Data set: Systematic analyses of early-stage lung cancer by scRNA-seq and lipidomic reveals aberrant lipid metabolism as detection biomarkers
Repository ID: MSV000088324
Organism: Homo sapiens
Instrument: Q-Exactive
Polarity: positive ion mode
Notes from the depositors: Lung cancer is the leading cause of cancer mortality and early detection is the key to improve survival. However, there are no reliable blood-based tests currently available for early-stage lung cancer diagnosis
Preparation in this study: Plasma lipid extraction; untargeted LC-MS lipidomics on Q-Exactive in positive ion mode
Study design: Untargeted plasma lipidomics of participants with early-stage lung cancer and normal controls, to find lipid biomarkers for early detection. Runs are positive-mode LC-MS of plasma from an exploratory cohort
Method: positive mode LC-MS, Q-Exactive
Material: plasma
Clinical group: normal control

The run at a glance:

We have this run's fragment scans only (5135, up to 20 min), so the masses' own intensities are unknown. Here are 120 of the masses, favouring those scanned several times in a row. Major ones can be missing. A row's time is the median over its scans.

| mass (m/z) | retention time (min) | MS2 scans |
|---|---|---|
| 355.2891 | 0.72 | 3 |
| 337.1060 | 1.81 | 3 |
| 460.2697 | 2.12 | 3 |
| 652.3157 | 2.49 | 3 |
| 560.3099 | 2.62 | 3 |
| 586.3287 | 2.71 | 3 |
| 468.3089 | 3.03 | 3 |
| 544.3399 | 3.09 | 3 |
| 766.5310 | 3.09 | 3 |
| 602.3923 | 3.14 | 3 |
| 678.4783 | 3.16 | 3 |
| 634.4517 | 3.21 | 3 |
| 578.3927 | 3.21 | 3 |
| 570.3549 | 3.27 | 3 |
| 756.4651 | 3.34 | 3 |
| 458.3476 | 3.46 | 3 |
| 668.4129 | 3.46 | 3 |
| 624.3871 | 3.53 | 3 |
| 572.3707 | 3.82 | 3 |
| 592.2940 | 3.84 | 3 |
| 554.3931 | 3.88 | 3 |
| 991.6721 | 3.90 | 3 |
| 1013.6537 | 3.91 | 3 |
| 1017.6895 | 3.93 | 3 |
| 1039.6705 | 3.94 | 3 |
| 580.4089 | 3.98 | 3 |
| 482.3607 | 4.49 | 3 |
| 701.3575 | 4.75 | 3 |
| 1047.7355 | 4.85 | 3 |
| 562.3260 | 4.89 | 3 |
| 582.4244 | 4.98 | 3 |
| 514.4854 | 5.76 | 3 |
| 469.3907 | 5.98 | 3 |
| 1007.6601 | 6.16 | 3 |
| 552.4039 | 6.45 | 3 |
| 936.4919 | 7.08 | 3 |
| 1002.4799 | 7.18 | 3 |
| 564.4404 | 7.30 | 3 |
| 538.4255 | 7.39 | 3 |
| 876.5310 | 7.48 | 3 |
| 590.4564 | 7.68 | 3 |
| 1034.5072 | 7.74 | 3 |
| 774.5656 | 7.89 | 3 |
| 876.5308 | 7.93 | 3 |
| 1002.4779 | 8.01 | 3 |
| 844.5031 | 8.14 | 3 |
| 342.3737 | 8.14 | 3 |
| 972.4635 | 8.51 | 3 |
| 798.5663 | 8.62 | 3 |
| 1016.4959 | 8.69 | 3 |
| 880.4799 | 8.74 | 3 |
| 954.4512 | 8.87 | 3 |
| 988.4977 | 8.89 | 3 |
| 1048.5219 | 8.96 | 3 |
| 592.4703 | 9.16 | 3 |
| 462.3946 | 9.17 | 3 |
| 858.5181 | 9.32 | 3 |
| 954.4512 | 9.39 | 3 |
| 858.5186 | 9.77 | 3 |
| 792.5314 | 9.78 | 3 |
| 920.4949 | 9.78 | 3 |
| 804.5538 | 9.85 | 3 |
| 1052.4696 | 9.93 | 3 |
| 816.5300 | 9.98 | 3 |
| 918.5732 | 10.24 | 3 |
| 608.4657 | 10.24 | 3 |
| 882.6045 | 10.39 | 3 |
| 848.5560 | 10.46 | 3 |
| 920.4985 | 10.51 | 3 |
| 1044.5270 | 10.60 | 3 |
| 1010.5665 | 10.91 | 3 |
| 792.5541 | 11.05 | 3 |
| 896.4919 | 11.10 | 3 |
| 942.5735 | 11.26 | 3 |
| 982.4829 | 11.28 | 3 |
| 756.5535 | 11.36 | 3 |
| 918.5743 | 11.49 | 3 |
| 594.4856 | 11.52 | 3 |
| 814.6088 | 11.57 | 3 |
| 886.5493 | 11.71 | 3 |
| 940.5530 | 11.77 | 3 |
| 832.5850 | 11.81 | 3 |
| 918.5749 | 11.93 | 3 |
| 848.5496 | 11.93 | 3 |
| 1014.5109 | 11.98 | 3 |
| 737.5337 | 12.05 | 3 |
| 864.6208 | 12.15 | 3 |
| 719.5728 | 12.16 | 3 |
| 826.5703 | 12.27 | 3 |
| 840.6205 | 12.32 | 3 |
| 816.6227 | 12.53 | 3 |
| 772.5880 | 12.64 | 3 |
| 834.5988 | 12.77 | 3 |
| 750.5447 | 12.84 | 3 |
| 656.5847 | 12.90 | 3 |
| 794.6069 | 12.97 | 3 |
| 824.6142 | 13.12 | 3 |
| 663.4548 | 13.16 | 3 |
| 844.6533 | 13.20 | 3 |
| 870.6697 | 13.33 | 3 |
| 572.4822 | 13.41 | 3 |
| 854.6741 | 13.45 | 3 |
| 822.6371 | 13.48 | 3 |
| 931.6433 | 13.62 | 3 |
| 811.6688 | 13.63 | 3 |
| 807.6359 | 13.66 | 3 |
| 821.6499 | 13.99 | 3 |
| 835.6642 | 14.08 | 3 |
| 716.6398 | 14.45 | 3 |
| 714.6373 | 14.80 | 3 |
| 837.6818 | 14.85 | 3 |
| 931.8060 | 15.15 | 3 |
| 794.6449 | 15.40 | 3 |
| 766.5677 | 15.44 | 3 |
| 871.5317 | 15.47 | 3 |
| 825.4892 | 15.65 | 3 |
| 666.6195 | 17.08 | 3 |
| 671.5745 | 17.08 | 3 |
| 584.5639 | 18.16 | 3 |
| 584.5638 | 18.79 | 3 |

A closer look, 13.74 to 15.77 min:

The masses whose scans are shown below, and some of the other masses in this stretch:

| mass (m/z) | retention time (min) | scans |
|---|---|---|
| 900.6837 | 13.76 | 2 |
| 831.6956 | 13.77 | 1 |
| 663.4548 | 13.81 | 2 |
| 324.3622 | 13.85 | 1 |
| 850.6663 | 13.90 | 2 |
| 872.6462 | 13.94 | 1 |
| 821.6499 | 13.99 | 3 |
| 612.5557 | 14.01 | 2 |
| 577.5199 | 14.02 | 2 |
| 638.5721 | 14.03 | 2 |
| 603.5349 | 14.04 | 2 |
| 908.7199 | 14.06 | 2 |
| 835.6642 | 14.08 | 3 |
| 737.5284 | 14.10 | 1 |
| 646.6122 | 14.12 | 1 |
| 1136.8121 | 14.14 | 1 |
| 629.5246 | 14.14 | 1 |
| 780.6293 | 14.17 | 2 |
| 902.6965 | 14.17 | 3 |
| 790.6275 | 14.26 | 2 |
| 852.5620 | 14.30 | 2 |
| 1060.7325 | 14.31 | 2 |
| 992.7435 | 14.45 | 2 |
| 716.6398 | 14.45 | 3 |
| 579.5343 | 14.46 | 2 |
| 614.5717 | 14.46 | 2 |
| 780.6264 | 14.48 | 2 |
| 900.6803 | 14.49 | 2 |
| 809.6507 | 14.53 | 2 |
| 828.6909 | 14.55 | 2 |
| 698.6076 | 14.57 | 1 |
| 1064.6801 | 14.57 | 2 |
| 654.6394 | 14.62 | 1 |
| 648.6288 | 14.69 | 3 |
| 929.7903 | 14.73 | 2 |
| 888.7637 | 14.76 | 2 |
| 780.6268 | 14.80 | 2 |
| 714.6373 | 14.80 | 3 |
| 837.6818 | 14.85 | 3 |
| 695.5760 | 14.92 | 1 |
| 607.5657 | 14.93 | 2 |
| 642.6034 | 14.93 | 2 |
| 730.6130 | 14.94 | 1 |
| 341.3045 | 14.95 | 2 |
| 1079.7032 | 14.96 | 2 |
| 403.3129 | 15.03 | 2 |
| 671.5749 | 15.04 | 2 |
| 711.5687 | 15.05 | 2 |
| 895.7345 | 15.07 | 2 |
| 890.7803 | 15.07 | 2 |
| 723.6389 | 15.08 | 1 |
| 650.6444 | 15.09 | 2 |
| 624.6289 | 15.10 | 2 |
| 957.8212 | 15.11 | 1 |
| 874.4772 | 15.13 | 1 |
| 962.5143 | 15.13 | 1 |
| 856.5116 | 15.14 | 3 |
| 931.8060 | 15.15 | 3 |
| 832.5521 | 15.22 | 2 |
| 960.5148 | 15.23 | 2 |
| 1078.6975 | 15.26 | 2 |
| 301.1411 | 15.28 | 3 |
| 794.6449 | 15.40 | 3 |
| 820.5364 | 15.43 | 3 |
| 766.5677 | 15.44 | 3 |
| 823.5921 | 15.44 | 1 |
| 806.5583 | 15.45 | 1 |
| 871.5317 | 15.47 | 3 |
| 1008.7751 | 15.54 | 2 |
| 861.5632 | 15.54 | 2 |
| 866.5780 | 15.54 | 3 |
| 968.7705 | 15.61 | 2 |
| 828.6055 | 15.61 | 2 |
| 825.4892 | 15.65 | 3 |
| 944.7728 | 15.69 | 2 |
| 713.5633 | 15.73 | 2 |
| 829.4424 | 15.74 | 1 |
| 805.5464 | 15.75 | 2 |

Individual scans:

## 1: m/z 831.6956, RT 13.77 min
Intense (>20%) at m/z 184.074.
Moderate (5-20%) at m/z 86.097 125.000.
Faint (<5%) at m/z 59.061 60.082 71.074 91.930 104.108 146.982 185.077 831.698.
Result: The ion is C47H96N2O7P+. Another ion of the same compound would help confirm this. Estimated probability 0.94.
Peaks:
  831.698 C47H96N2O7P+ precursor
  86.097 C5H12N+

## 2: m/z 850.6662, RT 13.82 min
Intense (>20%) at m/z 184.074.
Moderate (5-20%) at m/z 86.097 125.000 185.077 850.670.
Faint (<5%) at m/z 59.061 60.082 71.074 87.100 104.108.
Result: [M+H]+ of PC O-42:5, C50H92NO7P (rule-based lipid annotation).
Peaks:
  850.670 C50H93NO7P+ precursor
  125.000 C2H6O4P+
  86.097 C5H12N+

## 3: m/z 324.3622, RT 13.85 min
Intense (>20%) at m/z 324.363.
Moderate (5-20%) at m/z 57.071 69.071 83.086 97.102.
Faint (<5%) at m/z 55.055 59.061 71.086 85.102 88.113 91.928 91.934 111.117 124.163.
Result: The ion is C22H46N+. Estimated probability 1.00.
Peaks:
  324.363 C22H46N+ precursor
  111.117 C8H15+
  97.102 C7H13+
  88.113 C5H14N+
  85.102 C6H13+
  83.086 C6H11+
  71.086 C5H11+
  69.071 C5H9+
  57.071 C4H9+
  55.055 C4H7+

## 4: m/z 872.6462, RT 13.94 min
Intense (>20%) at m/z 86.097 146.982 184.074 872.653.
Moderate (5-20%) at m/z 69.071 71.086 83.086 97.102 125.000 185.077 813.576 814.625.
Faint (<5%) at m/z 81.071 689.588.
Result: Elutes with scan 2, and the two masses fit one molecule, C50H92NO7P, as [M+H]+ there and [M+Na]+ here. That would make the ion C50H92NNaO7P+.
Peaks:
  872.653 C50H92NNaO7P+ precursor
  813.576 C47H83NaO7P+
  146.982 C2H5NaO4P+
  97.102 C7H13+
  86.097 C5H12N+
  83.086 C6H11+
  71.086 C5H11+
  69.071 C5H9+

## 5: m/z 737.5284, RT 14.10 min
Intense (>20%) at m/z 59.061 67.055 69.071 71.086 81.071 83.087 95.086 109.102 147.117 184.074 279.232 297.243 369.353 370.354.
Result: Fragments with one fitting formula: 109.102 C8H13+, 95.086 C7H11+, 83.087 C6H11+, 81.071 C6H9+, 71.086 C5H11+, 69.071 C5H9+, 67.055 C5H7+, 59.061 C2H7N2+.

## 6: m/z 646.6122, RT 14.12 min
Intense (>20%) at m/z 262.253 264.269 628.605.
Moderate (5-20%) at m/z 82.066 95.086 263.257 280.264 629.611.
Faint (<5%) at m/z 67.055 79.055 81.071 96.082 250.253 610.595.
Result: C42H80NO3+; most likely C42H79NO3 as [M+H]+. No structure assigned. Estimated probability 0.96.
Peaks:
  628.605 C42H78NO2+
  610.595 C42H76NO+
  280.264 C18H34NO+
  264.269 C18H34N+
  262.253 C18H32N+
  250.253 C17H32N+
  96.082 C6H10N+
  95.086 C7H11+
  82.066 C5H8N+
  81.071 C6H9+
  67.055 C5H7+

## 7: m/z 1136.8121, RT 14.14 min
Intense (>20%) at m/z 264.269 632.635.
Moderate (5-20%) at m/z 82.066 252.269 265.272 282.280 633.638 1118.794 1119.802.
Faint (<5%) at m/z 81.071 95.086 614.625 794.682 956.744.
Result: C60H114NO18+; most likely C60H113NO18 as [M+H]+. No structure assigned. Estimated probability 0.96.
Chance of each structure for C60H113NO18 [M+H]+:
  CCCCCCCCCCCCCC=CC(O)C(COC1OC(CO)C(OC2OC(CO)C(OC3OC(CO)C(O)C(O)C3O)C(O)C2O)C(O)C1O)NC(=O)CCCCCCCCCCCCCCCCCCCCCCC (22%)
  CCCCCCCCCCCCCC=CC(O)C(COC1OC(CO)C(O)C(OC2OC(CO)C(O)C(O)C2O)C1OC1OC(CO)C(O)C(O)C1O)NC(=O)CCCCCCCCCCCCCCCCCCCCCCC (11%)
  CCCCCCCCCCCCCC=CC(O)C(COC1OC(COC2OC(CO)C(OC3OC(CO)C(O)C(O)C3O)C(O)C2O)C(O)C(O)C1O)NC(=O)CCCCCCCCCCCCCCCCCCCCCCC (9%)
  iGb3Cer d18:1/24:0, CCCCCCCCCCCCCC=CC(O)C(COC1OC(CO)C(OC2OC(CO)C(O)C(OC3OC(CO)C(O)C(O)C3O)C2O)C(O)C1O)NC(=O)CCCCCCCCCCCCCCCCCCCCCCC (8%)
  something else (50%)
Peaks:
  1118.794 C60H112NO17+
  956.744 C54H102NO12+
  632.635 C42H82NO2+
  282.280 C18H36NO+
  264.269 C18H34N+
  252.269 C17H34N+
  82.066 C5H8N+

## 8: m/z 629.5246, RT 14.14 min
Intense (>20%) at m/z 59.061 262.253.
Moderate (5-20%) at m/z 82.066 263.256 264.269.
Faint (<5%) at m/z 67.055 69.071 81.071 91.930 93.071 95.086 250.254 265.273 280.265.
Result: Tentative composition C39H69N2O4+. Another ion of the same compound would help confirm this. Estimated probability 0.71.
Peaks:
  280.265 C18H34NO+
  264.269 C18H34N+
  262.253 C18H32N+
  82.066 C5H8N+
  59.061 C2H7N2+

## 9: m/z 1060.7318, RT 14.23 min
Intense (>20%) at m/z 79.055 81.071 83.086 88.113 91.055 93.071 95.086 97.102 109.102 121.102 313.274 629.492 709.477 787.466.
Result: Fragments with one fitting formula: 121.102 C9H13+, 109.102 C8H13+, 97.102 C7H13+, 95.086 C7H11+, 93.071 C7H9+, 91.055 C7H7+, 88.113 C5H14N+, 83.086 C6H11+, 81.071 C6H9+, 79.055 C6H7+. Often a marker: 91.055 (benzyl or tropylium); isomers are possible.

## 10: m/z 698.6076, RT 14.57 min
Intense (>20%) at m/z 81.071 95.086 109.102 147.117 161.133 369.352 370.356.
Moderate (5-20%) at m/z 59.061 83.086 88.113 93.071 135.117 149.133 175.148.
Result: C45H80NO4+; most likely C45H76O4 as [M+NH4]+. No structure assigned. Estimated probability 0.78.
Peaks:
  369.352 C27H45+
  175.148 C13H19+
  161.133 C12H17+
  149.133 C11H17+
  147.117 C11H15+
  135.117 C10H15+
  109.102 C8H13+
  95.086 C7H11+
  93.071 C7H9+
  83.086 C6H11+
  81.071 C6H9+

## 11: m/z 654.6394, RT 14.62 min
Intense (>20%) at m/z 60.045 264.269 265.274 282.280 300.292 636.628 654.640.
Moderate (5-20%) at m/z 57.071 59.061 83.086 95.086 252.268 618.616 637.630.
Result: A weak lead: Cer 41:0;O3, C41H83NO4, [M+H]+. Estimated probability 0.56.
Peaks:
  654.640 C41H84NO4+ precursor
  636.628 C41H82NO3+
  300.292 C18H38NO2+
  282.280 C18H36NO+
  264.269 C18H34N+
  95.086 C7H11+
  83.086 C6H11+
  60.045 C2H6NO+
  57.071 C4H9+

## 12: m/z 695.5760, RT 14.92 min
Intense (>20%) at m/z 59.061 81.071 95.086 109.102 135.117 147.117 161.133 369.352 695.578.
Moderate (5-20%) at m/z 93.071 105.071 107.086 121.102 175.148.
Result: Fragments with one fitting formula: 121.102 C9H13+, 109.102 C8H13+, 107.086 C8H11+, 105.071 C8H9+, 95.086 C7H11+, 93.071 C7H9+, 81.071 C6H9+, 59.061 C2H7N2+.

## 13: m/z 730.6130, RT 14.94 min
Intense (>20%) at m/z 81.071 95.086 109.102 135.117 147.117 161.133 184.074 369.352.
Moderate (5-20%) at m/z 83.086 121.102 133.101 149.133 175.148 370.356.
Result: A weak lead: CE 22:6;O, C49H76O3, [M+NH4]+. Estimated probability 0.54.
Peaks:
  369.352 C27H45+
  175.148 C13H19+
  161.133 C12H17+
  149.133 C11H17+
  147.117 C11H15+
  135.117 C10H15+
  133.101 C10H13+
  121.102 C9H13+
  109.102 C8H13+
  95.086 C7H11+
  83.086 C6H11+
  81.071 C6H9+

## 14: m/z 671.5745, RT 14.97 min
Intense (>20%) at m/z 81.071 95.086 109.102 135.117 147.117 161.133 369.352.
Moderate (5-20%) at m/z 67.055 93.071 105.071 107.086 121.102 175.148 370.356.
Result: A weak lead: CE 20:5, C47H74O2, [M+H]+. Estimated probability 0.53.
Peaks:
  369.352 C27H45+
  175.148 C13H19+
  161.133 C12H17+
  147.117 C11H15+
  135.117 C10H15+
  121.102 C9H13+
  109.102 C8H13+
  107.086 C8H11+
  105.071 C8H9+
  95.086 C7H11+
  93.071 C7H9+
  81.071 C6H9+
  67.055 C5H7+

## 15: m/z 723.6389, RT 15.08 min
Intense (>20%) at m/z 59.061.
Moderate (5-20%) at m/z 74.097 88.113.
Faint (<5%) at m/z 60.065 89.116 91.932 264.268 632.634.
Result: Candidate ion formulas, none certain: C47H83N2O3+, score 0.09. Fragments with one fitting formula: 88.113 C5H14N+, 74.097 C4H12N+, 59.061 C2H7N2+.

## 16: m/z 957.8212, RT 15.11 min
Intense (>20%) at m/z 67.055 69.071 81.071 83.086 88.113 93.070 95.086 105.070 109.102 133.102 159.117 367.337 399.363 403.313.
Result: Tentative composition C59H109N2O7+. Another ion of the same compound would help confirm this. Estimated probability 0.79.
Peaks:
  403.313 C28H39N2+
  159.117 C12H15+
  133.102 C10H13+
  109.102 C8H13+
  105.070 C8H9+
  95.086 C7H11+
  93.070 C7H9+
  88.113 C5H14N+
  83.086 C6H11+
  81.071 C6H9+
  69.071 C5H9+
  67.055 C5H7+

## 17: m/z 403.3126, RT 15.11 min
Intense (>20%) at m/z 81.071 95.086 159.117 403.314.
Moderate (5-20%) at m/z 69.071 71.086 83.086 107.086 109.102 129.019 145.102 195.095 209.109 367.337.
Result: Candidate ion formulas, none certain: C28H39N2+, score 0.11. Losses from the precursor: HCl to 367.337. Fragments with one fitting formula: 145.102 C11H13+, 109.102 C8H13+, 107.086 C8H11+, 95.086 C7H11+, 83.086 C6H11+, 81.071 C6H9+, 71.086 C5H11+, 69.071 C5H9+.

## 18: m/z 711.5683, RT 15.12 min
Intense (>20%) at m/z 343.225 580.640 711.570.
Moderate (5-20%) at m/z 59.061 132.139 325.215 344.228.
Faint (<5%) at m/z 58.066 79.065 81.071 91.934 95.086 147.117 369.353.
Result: A weak lead: CE 20:4;O, C47H76O3, [M+Na]+. Estimated probability 0.58.
Peaks:
  711.570 C47H76NaO3+ precursor
  343.225 C20H32NaO3+
  325.215 C20H30NaO2+
  147.117 C11H15+
  95.086 C7H11+
  81.071 C6H9+

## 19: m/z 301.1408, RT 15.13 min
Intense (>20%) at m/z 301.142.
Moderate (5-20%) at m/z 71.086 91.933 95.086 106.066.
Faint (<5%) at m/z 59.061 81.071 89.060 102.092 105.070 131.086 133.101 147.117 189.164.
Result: Tentative composition C16H22NaO4+. Estimated probability 0.53.
Peaks:
  301.142 C16H22NaO4+ precursor
  147.117 C11H15+
  133.101 C10H13+
  131.086 C10H11+
  105.070 C8H9+
  95.086 C7H11+
  81.071 C6H9+
  71.086 C5H11+

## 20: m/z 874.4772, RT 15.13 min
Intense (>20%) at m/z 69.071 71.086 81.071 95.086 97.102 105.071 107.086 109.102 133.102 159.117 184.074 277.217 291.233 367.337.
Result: Fragments with one fitting formula: 133.102 C10H13+, 109.102 C8H13+, 107.086 C8H11+, 105.071 C8H9+, 97.102 C7H13+, 95.086 C7H11+, 81.071 C6H9+, 71.086 C5H11+, 69.071 C5H9+.

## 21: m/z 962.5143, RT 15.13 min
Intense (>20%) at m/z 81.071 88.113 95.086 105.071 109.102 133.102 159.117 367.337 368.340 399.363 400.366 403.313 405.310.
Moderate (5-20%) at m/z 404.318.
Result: Fragments with one fitting formula: 133.102 C10H13+, 109.102 C8H13+, 105.071 C8H9+, 95.086 C7H11+, 88.113 C5H14N+, 81.071 C6H9+.

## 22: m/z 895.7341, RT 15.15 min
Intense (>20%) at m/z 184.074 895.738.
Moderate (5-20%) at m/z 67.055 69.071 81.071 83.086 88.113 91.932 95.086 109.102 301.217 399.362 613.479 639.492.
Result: Fragments with one fitting formula: 109.102 C8H13+, 95.086 C7H11+, 88.113 C5H14N+, 83.086 C6H11+, 81.071 C6H9+, 69.071 C5H9+, 67.055 C5H7+.

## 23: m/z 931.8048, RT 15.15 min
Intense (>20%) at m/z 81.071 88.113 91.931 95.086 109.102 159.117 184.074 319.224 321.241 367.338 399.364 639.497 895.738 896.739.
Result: Fragments with one fitting formula: 109.102 C8H13+, 95.086 C7H11+, 88.113 C5H14N+, 81.071 C6H9+.

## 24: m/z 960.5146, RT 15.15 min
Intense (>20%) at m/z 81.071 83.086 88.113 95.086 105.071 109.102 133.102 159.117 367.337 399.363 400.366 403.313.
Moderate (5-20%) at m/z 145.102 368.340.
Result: Fragments with one fitting formula: 133.102 C10H13+, 109.102 C8H13+, 105.071 C8H9+, 95.086 C7H11+, 88.113 C5H14N+, 83.086 C6H11+, 81.071 C6H9+.

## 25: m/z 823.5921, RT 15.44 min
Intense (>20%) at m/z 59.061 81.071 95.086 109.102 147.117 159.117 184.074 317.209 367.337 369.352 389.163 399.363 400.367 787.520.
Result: Tentative composition C46H84N2O8P+. Another ion of the same compound would help confirm this. Estimated probability 0.66.
Peaks:
  317.209 C15H29N2O5+
  159.117 C12H15+
  147.117 C11H15+
  109.102 C8H13+
  95.086 C7H11+
  81.071 C6H9+
  59.061 C2H7N2+

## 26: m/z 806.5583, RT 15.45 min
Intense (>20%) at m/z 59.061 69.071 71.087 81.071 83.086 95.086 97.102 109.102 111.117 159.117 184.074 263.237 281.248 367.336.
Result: Fragments with one fitting formula: 111.117 C8H15+, 109.102 C8H13+, 97.102 C7H13+, 95.086 C7H11+, 83.086 C6H11+, 81.071 C6H9+, 71.087 C5H11+, 69.071 C5H9+, 59.061 C2H7N2+.

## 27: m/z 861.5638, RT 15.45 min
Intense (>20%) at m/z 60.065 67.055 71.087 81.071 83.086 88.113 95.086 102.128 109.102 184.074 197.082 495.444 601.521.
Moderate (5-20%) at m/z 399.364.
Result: Fragments with one fitting formula: 109.102 C8H13+, 102.128 C6H16N+, 95.086 C7H11+, 88.113 C5H14N+, 83.086 C6H11+, 81.071 C6H9+, 71.087 C5H11+, 67.055 C5H7+.

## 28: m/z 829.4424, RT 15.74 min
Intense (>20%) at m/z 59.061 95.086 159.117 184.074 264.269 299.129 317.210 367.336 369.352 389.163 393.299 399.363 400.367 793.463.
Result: Fragments with one fitting formula: 159.117 C12H15+, 95.086 C7H11+, 59.061 C2H7N2+.

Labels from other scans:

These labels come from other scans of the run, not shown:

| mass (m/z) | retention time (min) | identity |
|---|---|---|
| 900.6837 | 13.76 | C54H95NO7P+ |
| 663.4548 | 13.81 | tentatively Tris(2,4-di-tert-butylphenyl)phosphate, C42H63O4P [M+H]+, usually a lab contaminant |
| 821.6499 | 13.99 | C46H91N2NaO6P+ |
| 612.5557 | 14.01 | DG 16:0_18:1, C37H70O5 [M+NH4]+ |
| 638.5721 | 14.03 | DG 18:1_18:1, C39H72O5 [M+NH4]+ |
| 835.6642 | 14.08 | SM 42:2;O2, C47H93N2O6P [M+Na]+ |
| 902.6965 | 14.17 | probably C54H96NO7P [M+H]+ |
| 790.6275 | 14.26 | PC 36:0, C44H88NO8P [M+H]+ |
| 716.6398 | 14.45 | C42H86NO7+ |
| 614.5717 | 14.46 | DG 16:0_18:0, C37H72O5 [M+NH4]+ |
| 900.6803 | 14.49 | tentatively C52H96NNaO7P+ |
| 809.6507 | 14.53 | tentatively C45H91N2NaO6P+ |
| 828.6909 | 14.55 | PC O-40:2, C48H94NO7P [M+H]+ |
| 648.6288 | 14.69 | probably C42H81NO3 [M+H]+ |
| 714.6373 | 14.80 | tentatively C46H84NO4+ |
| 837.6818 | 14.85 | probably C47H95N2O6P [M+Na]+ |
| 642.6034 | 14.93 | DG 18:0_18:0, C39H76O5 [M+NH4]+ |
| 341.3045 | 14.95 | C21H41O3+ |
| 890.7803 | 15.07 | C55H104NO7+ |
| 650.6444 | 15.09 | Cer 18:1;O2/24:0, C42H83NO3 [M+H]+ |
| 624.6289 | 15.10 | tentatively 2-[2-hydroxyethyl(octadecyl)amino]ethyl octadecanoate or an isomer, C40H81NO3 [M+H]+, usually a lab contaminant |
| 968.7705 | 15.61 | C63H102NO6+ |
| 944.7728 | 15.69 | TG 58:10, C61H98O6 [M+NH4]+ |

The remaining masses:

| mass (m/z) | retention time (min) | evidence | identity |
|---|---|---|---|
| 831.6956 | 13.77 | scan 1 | probably C47H96N2O7P+ |
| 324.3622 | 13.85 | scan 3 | C22H46N+ |
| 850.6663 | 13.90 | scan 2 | PC O-42:5, C50H92NO7P [M+H]+ |
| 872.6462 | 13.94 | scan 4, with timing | probably [M+Na]+ of the molecule that gives 850.6663 (PC O-42:5) |
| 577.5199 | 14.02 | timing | probably [M+H-H2O]+ of the molecule that gives 612.5557 (DG 16:0_18:1) |
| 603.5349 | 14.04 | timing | probably [M+H-H2O]+ of the molecule that gives 638.5721 (DG 18:1_18:1) |
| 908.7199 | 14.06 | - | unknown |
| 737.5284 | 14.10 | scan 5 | unknown |
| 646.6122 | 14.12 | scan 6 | probably C42H79NO3 [M+H]+ |
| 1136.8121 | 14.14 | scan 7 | probably C60H113NO18 [M+H]+ |
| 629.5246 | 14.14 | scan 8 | tentatively C39H69N2O4+ |
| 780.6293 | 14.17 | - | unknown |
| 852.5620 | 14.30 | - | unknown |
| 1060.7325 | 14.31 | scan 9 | unknown |
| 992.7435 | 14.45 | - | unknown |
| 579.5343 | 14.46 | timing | probably [M+H-H2O]+ of the molecule that gives 614.5717 (DG 16:0_18:0) |
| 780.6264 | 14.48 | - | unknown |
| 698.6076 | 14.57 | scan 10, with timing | probably C45H76O4 [M+NH4]+, though it may just be [M+2Na-H]+ of the molecule that gives 654.6394 (tentatively Cer 41:0;O3) |
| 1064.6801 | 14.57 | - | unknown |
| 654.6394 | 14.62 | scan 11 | tentatively Cer 41:0;O3, C41H83NO4 [M+H]+ |
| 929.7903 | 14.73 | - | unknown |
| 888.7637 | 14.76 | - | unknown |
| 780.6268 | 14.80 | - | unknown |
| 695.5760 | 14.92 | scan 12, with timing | probably [M+H-H2O]+ of the molecule that gives 730.6130 (tentatively CE 22:6;O) |
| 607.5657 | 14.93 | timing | probably [M+H-H2O]+ of the molecule that gives 642.6034 (DG 18:0_18:0) |
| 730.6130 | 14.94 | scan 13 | tentatively CE 22:6;O, C49H76O3 [M+NH4]+ |
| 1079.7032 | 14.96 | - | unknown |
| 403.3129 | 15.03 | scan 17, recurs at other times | unknown (perhaps background, or a peak's tail) |
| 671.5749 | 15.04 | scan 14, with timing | tentatively CE 20:5, C47H74O2 [M+H]+, though it may just be [M+H-H2O]+ of the molecule that gives 711.5687 (tentatively CE 20:4;O) |
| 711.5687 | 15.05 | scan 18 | tentatively CE 20:4;O, C47H76O3 [M+Na]+ |
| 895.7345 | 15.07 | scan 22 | unknown |
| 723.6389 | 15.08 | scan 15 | unknown |
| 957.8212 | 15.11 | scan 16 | tentatively C59H109N2O7+ |
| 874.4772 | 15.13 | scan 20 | unknown |
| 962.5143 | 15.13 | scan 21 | unknown |
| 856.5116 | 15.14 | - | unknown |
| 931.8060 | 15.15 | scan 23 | unknown |
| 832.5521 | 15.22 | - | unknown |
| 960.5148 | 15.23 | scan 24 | unknown |
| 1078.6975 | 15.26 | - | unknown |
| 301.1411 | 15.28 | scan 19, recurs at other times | tentatively C16H22NaO4+ (perhaps background, or a peak's tail) |
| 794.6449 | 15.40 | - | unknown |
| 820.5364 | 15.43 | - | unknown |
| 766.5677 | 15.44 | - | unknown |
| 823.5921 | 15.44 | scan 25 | tentatively C46H84N2O8P+ |
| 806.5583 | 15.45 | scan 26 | unknown |
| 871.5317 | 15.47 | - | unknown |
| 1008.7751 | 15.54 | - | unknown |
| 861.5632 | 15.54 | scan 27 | unknown |
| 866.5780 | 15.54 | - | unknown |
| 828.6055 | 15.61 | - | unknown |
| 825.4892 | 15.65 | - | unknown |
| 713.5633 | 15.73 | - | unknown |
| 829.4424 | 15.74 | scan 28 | unknown |
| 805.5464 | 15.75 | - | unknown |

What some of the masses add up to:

- At 13.90 min, 2 masses probably come from one molecule, PC O-42:5 (C50H92NO7P): 850.6663 [M+H]+ and 872.6462 [M+Na]+.
- At 14.01 min, 2 masses probably come from one molecule, DG 16:0_18:1 (C37H70O5): 612.5557 [M+NH4]+ and 577.5199 [M+H-H2O]+.
- At 14.03 min, 2 masses probably come from one molecule, DG 18:1_18:1 (C39H72O5): 638.5721 [M+NH4]+ and 603.5349 [M+H-H2O]+.
- At 14.46 min, 2 masses probably come from one molecule, DG 16:0_18:0 (C37H72O5): 614.5717 [M+NH4]+ and 579.5343 [M+H-H2O]+.
- At 14.93 min, 2 masses probably come from one molecule, DG 18:0_18:0 (C39H76O5): 642.6034 [M+NH4]+ and 607.5657 [M+H-H2O]+.
- At 14.94 min, 2 masses probably come from one molecule, tentatively CE 22:6;O (C49H76O3): 730.6130 [M+NH4]+ and 695.5760 [M+H-H2O]+.